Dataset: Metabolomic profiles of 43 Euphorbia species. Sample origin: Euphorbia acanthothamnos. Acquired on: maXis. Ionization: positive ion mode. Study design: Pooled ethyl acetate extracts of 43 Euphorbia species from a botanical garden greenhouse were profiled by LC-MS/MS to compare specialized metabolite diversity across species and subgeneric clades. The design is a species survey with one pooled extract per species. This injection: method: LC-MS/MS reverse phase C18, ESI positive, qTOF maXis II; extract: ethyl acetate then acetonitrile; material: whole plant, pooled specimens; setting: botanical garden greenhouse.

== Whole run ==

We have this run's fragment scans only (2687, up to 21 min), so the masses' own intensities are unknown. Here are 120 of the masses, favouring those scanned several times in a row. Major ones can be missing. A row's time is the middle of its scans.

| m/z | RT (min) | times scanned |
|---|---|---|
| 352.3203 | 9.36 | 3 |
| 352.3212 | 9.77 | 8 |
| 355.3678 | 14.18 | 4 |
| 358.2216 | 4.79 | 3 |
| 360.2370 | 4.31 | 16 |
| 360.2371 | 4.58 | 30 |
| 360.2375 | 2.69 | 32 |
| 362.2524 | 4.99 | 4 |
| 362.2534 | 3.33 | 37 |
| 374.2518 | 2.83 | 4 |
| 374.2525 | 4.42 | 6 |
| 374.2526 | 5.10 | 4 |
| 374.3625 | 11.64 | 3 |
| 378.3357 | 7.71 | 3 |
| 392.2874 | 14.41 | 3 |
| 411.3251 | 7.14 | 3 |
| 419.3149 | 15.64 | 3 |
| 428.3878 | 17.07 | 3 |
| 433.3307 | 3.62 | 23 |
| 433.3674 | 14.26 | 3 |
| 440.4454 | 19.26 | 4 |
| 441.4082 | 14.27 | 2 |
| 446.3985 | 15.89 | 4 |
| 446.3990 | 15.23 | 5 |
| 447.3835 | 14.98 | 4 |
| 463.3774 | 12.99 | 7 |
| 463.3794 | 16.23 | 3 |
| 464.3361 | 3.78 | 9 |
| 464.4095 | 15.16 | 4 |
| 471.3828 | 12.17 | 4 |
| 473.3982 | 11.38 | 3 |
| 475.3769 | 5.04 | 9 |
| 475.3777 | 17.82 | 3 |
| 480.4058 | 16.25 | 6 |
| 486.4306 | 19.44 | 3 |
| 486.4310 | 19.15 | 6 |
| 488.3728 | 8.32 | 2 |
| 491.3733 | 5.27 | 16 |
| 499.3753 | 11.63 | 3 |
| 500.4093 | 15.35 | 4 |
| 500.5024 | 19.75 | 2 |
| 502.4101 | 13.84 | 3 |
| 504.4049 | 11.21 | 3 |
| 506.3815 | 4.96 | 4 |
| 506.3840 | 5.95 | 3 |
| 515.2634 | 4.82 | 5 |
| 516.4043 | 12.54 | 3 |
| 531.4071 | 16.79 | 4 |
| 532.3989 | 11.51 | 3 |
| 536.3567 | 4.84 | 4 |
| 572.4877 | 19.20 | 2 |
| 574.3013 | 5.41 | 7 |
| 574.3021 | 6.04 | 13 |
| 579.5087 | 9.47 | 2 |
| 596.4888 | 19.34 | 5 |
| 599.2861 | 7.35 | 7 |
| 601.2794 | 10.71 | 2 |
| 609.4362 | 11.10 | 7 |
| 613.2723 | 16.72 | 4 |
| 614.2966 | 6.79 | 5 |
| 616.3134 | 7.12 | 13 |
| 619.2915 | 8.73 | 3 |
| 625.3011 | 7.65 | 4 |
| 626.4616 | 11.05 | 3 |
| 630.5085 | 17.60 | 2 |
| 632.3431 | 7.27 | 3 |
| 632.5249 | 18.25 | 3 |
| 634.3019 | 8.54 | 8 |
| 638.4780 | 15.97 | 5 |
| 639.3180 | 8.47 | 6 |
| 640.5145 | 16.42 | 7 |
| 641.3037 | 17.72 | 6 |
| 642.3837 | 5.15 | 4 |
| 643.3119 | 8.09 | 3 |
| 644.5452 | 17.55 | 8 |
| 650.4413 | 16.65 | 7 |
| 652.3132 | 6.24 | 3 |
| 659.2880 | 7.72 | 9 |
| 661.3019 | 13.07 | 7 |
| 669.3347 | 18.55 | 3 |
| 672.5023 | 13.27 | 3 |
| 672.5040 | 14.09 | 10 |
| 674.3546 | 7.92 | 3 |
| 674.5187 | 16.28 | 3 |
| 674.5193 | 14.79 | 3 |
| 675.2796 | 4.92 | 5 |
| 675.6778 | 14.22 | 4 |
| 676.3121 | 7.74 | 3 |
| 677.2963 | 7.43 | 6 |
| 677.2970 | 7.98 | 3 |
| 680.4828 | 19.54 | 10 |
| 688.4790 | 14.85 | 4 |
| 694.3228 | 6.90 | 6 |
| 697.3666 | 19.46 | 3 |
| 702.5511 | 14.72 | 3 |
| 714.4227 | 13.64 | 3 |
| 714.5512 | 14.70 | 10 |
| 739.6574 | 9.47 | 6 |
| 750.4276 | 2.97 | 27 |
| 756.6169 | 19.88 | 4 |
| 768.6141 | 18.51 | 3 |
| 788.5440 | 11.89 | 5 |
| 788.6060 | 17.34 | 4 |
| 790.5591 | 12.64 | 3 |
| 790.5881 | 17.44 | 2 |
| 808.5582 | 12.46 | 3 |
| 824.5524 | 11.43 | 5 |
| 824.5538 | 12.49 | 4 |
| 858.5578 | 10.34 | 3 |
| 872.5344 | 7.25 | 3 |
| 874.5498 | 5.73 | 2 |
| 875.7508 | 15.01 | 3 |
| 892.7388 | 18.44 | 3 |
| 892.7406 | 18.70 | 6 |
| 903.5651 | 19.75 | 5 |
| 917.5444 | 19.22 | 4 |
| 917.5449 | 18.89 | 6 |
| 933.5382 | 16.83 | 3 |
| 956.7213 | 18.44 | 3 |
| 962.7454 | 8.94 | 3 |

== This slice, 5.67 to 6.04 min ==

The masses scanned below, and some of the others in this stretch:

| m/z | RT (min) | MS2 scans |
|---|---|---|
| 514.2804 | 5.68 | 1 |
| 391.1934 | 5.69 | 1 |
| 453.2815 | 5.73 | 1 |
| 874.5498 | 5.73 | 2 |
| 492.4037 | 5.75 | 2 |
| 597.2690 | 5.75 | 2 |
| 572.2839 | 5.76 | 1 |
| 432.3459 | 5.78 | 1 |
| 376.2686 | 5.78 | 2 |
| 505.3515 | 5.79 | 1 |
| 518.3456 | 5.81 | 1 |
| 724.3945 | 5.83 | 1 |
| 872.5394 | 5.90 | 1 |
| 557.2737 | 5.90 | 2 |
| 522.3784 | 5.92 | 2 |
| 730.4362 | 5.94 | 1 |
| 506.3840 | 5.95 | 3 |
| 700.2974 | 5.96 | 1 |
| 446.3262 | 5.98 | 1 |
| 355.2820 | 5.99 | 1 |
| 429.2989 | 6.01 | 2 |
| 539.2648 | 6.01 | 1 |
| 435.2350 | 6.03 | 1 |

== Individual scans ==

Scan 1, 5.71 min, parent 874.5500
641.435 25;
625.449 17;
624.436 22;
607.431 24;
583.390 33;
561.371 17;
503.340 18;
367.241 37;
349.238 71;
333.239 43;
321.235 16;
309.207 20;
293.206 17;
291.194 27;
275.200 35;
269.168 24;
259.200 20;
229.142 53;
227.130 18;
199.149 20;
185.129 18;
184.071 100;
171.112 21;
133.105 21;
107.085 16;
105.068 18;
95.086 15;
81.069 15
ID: Fragments with one fitting formula: 107.085 C8H11+, 81.069 C6H9+. Formula: undetermined. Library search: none.

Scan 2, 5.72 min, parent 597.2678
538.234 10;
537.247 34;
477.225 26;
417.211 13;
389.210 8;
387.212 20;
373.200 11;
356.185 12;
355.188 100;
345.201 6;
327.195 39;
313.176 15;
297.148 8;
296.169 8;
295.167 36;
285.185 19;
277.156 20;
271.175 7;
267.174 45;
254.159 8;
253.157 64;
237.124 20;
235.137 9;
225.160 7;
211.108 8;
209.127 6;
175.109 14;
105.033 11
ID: Composition C33H41O10+; not identified further. (p = 0.97).
Peak formulas, by exact mass: 537.247 C31H37O8+ (C2H4O2 lost); 477.225 C29H33O6+; 389.210 C26H29O3+; 373.200 C22H29O5+; 355.188 C22H27O4+; 295.167 C20H23O2+; 277.156 C20H21O+; 253.157 C18H21O+; 105.033 C7H5O+

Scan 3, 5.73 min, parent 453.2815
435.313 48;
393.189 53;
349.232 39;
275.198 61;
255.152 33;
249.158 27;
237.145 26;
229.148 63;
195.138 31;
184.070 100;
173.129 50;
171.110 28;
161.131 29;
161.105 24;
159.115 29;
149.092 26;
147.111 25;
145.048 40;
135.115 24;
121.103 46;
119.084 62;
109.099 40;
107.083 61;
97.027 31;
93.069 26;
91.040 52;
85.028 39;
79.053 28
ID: Fragments with one fitting formula: 159.115 C12H15+, 147.111 C6H15N2O2+, 85.028 C4H5O2+. Formula: undetermined. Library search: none.

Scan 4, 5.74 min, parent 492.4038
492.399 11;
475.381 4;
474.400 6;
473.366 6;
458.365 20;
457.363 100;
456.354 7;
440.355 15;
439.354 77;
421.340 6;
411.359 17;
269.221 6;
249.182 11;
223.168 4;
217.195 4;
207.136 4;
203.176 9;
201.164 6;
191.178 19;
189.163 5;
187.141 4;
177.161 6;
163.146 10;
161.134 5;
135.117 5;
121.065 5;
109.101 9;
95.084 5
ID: Likely formula C30H50O4 ([M+NH4]+, ion C30H54NO4+). (p = 0.94).
Chance of each structure for C30H50O4 [M+NH4]+: eichlerianic acid, C=C(C)C1CCC2(C)C(CCC3C(C4(C)CCC(C(C)(C)O)O4)CCC32C)C1(C)CCC(=O)O (0.18); none of these (0.82)
Peak formulas, by exact mass: 492.399 C30H54NO4+ (precursor); 457.363 C30H49O3+ (H2O + NH3 lost); 439.354 C30H47O2+ (2 H2O + NH3 lost); 411.359 C29H47O+; 223.168 C14H23O2+; 207.136 C13H19O2+; 191.178 C14H23+; 189.163 C14H21+; 109.101 C8H13+

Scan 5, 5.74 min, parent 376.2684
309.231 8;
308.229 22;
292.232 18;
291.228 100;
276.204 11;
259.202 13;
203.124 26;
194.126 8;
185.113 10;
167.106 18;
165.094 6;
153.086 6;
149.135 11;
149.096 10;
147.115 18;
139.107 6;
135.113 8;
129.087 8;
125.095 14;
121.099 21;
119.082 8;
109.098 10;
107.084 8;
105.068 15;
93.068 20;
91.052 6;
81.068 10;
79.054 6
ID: Best ion formula, uncertain: C19H38NO6+. This scan alone may not settle the call. Some main peaks are unassigned, so the spectrum may be mixed.

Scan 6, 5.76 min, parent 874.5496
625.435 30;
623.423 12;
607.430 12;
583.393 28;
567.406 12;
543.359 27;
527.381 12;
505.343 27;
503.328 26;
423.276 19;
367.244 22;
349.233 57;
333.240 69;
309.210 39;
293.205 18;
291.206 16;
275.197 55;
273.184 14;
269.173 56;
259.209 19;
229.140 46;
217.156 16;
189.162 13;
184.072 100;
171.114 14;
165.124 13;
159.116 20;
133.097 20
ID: Fragments with one fitting formula: 159.116 C12H15+. Formula: undetermined. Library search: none.

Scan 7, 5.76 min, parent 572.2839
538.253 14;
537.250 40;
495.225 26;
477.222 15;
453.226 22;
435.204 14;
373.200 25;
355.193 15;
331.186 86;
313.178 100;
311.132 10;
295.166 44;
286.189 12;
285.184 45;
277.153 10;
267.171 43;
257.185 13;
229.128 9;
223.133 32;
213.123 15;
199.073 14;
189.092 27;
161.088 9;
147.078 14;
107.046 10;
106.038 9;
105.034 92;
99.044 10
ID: Composition C31H42NO9+; not identified further.

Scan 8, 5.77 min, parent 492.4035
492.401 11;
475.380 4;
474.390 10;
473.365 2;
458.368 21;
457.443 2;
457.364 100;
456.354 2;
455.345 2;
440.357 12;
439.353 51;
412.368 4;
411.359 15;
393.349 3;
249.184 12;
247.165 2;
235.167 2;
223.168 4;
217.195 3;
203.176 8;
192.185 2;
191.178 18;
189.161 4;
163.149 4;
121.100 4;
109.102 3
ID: Likely formula C30H50O4 ([M+NH4]+, ion C30H54NO4+). (p = 0.95).
Chance of each structure for C30H50O4 [M+NH4]+: eichlerianic acid, C=C(C)C1CCC2(C)C(CCC3C(C4(C)CCC(C(C)(C)O)O4)CCC32C)C1(C)CCC(=O)O (0.18); none of these (0.82)
Peak formulas, by exact mass: 492.401 C30H54NO4+ (precursor); 474.390 C30H52NO3+ (H2O lost); 457.364 C30H49O3+ (H2O + NH3 lost); 439.353 C30H47O2+ (2 H2O + NH3 lost); 411.359 C29H47O+; 249.184 C16H25O2+; 191.178 C14H23+

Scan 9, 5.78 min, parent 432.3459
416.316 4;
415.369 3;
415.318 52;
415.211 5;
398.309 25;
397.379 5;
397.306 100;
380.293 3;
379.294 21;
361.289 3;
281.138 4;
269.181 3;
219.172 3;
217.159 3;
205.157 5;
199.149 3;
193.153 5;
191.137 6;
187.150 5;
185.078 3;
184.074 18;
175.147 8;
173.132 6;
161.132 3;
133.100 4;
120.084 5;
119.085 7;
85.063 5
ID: Likely formula C27H42O3 ([M+NH4]+, ion C27H46NO3+). (p = 0.92). Likely class: Steroids and steroid derivatives.
Peak formulas, by exact mass: 415.318 C27H43O3+ (NH3 lost); 397.306 C27H41O2+ (H2O + NH3 lost); 205.157 C14H21O+; 175.147 C13H19+; 173.132 C13H17+; 133.100 C10H13+; 119.085 C9H11+

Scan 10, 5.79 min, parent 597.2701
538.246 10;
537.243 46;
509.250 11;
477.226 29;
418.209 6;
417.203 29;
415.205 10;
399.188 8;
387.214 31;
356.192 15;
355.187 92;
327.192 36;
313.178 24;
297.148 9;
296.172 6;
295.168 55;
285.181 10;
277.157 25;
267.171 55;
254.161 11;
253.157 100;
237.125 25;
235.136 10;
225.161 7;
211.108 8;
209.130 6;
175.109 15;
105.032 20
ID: Composition C33H41O10+; not identified further. (p = 0.97).
Peak formulas, by exact mass: 537.243 C31H37O8+ (C2H4O2 lost); 509.250 C30H37O7+ (C3H4O3 lost); 477.226 C29H33O6+; 417.203 C27H29O4+; 387.214 C23H31O5+; 355.187 C22H27O4+; 313.178 C20H25O3+; 297.148 C19H21O3+; 295.168 C20H23O2+; 277.157 C20H21O+; 253.157 C18H21O+; 237.125 C17H17O+; 105.032 C7H5O+

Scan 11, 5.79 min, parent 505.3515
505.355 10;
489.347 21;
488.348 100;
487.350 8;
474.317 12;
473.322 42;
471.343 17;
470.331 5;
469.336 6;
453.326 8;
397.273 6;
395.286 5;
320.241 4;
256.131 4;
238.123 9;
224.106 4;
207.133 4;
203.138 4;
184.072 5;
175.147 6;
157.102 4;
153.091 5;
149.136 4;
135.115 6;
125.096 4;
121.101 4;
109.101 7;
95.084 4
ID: Composition C30H49O6+; not identified further. (p = 0.97).
Peak formulas, by exact mass: 505.355 C30H49O6+ (precursor); 488.348 C30H48O5+•; 473.322 C29H45O5+ (CH4O lost); 175.147 C13H19+; 153.091 C9H13O2+; 135.115 C10H15+; 125.096 C8H13O+; 109.101 C8H13+

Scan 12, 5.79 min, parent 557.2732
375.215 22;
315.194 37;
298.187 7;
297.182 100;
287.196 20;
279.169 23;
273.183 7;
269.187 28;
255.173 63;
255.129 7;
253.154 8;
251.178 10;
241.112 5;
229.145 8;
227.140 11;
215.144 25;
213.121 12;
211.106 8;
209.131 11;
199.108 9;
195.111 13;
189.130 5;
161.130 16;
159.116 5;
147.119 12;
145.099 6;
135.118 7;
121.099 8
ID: Composition C31H41O9+; not identified further. (p = 0.93). Likely class: Prenol lipids.
Peak formulas, by exact mass: 375.215 C22H31O5+; 315.194 C20H27O3+; 297.182 C20H25O2+; 273.183 C18H25O2+; 269.187 C19H25O+; 255.173 C18H23O+; 251.178 C19H23+; 209.131 C16H17+; 159.116 C12H15+

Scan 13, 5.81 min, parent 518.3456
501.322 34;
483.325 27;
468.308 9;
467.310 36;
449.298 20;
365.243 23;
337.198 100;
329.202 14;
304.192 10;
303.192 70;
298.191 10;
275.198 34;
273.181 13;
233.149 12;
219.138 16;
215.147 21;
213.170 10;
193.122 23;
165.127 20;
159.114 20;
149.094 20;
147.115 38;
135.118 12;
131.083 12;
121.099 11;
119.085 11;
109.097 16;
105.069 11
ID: Fragments with one fitting formula: 147.115 C11H15+, 119.085 C9H11+, 105.069 C8H9+. Formula: undetermined. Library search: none.

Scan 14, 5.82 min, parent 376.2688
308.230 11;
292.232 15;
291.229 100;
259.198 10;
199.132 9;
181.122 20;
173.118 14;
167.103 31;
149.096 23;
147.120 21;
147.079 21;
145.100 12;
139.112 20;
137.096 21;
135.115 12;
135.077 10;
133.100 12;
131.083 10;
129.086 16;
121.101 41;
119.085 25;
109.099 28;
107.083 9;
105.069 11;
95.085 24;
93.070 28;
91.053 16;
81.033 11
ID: Best ion formula, uncertain: C19H38NO6+.

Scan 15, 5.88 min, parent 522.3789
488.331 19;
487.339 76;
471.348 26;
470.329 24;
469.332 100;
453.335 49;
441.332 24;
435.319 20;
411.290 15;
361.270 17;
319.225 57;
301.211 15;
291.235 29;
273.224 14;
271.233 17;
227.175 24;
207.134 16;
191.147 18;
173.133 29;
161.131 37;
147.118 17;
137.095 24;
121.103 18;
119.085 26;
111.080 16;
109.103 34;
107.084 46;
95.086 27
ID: Best ion formula, uncertain: C30H52NO6+.

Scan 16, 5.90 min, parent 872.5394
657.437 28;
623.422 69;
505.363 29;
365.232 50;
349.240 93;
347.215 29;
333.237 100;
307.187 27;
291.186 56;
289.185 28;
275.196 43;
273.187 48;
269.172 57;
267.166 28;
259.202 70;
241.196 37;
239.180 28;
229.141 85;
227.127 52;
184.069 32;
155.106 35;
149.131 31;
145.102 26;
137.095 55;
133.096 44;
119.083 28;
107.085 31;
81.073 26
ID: Fragments with one fitting formula: 155.106 C9H15O2+, 137.095 C9H13O+, 133.096 C5H13N2O2+, 107.085 C8H11+. Formula: undetermined. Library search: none.

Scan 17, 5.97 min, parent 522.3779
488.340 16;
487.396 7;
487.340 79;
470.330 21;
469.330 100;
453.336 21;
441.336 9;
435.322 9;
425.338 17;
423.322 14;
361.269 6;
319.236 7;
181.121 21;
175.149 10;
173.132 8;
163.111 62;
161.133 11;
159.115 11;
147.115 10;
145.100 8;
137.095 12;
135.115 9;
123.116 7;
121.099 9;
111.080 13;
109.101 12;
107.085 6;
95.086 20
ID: Likely formula C30H48O6 ([M+NH4]+, ion C30H52NO6+). (p = 0.86).
Peak formulas, by exact mass: 487.340 C30H47O5+ (H2O + NH3 lost); 469.330 C30H45O4+ (2 H2O + NH3 lost); 425.338 C29H45O2+; 423.322 C29H43O2+; 181.121 C11H17O2+; 173.132 C13H17+; 163.111 C11H15O+; 159.115 C12H15+; 147.115 C11H15+; 145.100 C11H13+; 137.095 C9H13O+; 135.115 C10H15+; 123.116 C9H15+; 111.080 C7H11O+; 109.101 C8H13+; 107.085 C8H11+; 95.086 C7H11+

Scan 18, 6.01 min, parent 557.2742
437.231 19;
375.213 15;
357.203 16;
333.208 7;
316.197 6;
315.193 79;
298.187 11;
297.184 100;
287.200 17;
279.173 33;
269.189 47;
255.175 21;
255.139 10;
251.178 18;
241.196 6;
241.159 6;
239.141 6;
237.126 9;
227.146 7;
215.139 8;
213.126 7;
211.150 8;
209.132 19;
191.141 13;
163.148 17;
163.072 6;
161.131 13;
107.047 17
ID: Likely formula C31H40O9 ([M+H]+, ion C31H41O9+). (p = 0.96).
Peak formulas, by exact mass: 437.231 C27H33O5+; 375.213 C22H31O5+; 357.203 C22H29O4+; 315.193 C20H27O3+; 297.184 C20H25O2+; 287.200 C19H27O2+; 279.173 C20H23O+; 269.189 C19H25O+; 251.178 C19H23+; 239.141 C17H19O+; 237.126 C17H17O+; 213.126 C15H17O+; 209.132 C16H17+

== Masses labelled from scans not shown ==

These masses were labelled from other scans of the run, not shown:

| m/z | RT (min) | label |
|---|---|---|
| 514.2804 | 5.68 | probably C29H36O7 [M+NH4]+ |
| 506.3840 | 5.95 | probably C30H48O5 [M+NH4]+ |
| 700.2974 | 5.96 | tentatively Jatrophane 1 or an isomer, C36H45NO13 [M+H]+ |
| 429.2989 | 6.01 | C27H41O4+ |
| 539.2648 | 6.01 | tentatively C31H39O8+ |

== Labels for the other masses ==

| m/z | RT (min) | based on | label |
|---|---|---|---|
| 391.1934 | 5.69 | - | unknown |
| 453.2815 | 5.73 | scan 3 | unknown |
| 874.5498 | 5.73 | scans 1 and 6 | unknown |
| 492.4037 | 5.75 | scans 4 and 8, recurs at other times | probably C30H50O4 [M+NH4]+ (perhaps background, or a peak's tail) |
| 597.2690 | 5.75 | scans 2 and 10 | C33H41O10+ |
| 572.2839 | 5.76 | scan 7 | probably C31H42NO9+ |
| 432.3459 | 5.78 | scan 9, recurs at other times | probably C27H42O3 [M+NH4]+ (perhaps background, or a peak's tail) |
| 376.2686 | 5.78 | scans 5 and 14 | tentatively C19H38NO6+ (the spectrum may be mixed) |
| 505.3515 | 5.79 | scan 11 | C30H49O6+ |
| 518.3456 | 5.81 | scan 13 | unknown |
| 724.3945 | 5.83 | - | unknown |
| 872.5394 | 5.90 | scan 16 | unknown |
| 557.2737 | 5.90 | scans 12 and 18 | probably C31H40O9 [M+H]+ |
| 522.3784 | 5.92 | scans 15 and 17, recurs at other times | probably C30H48O6 [M+NH4]+ (perhaps background, or a peak's tail) |
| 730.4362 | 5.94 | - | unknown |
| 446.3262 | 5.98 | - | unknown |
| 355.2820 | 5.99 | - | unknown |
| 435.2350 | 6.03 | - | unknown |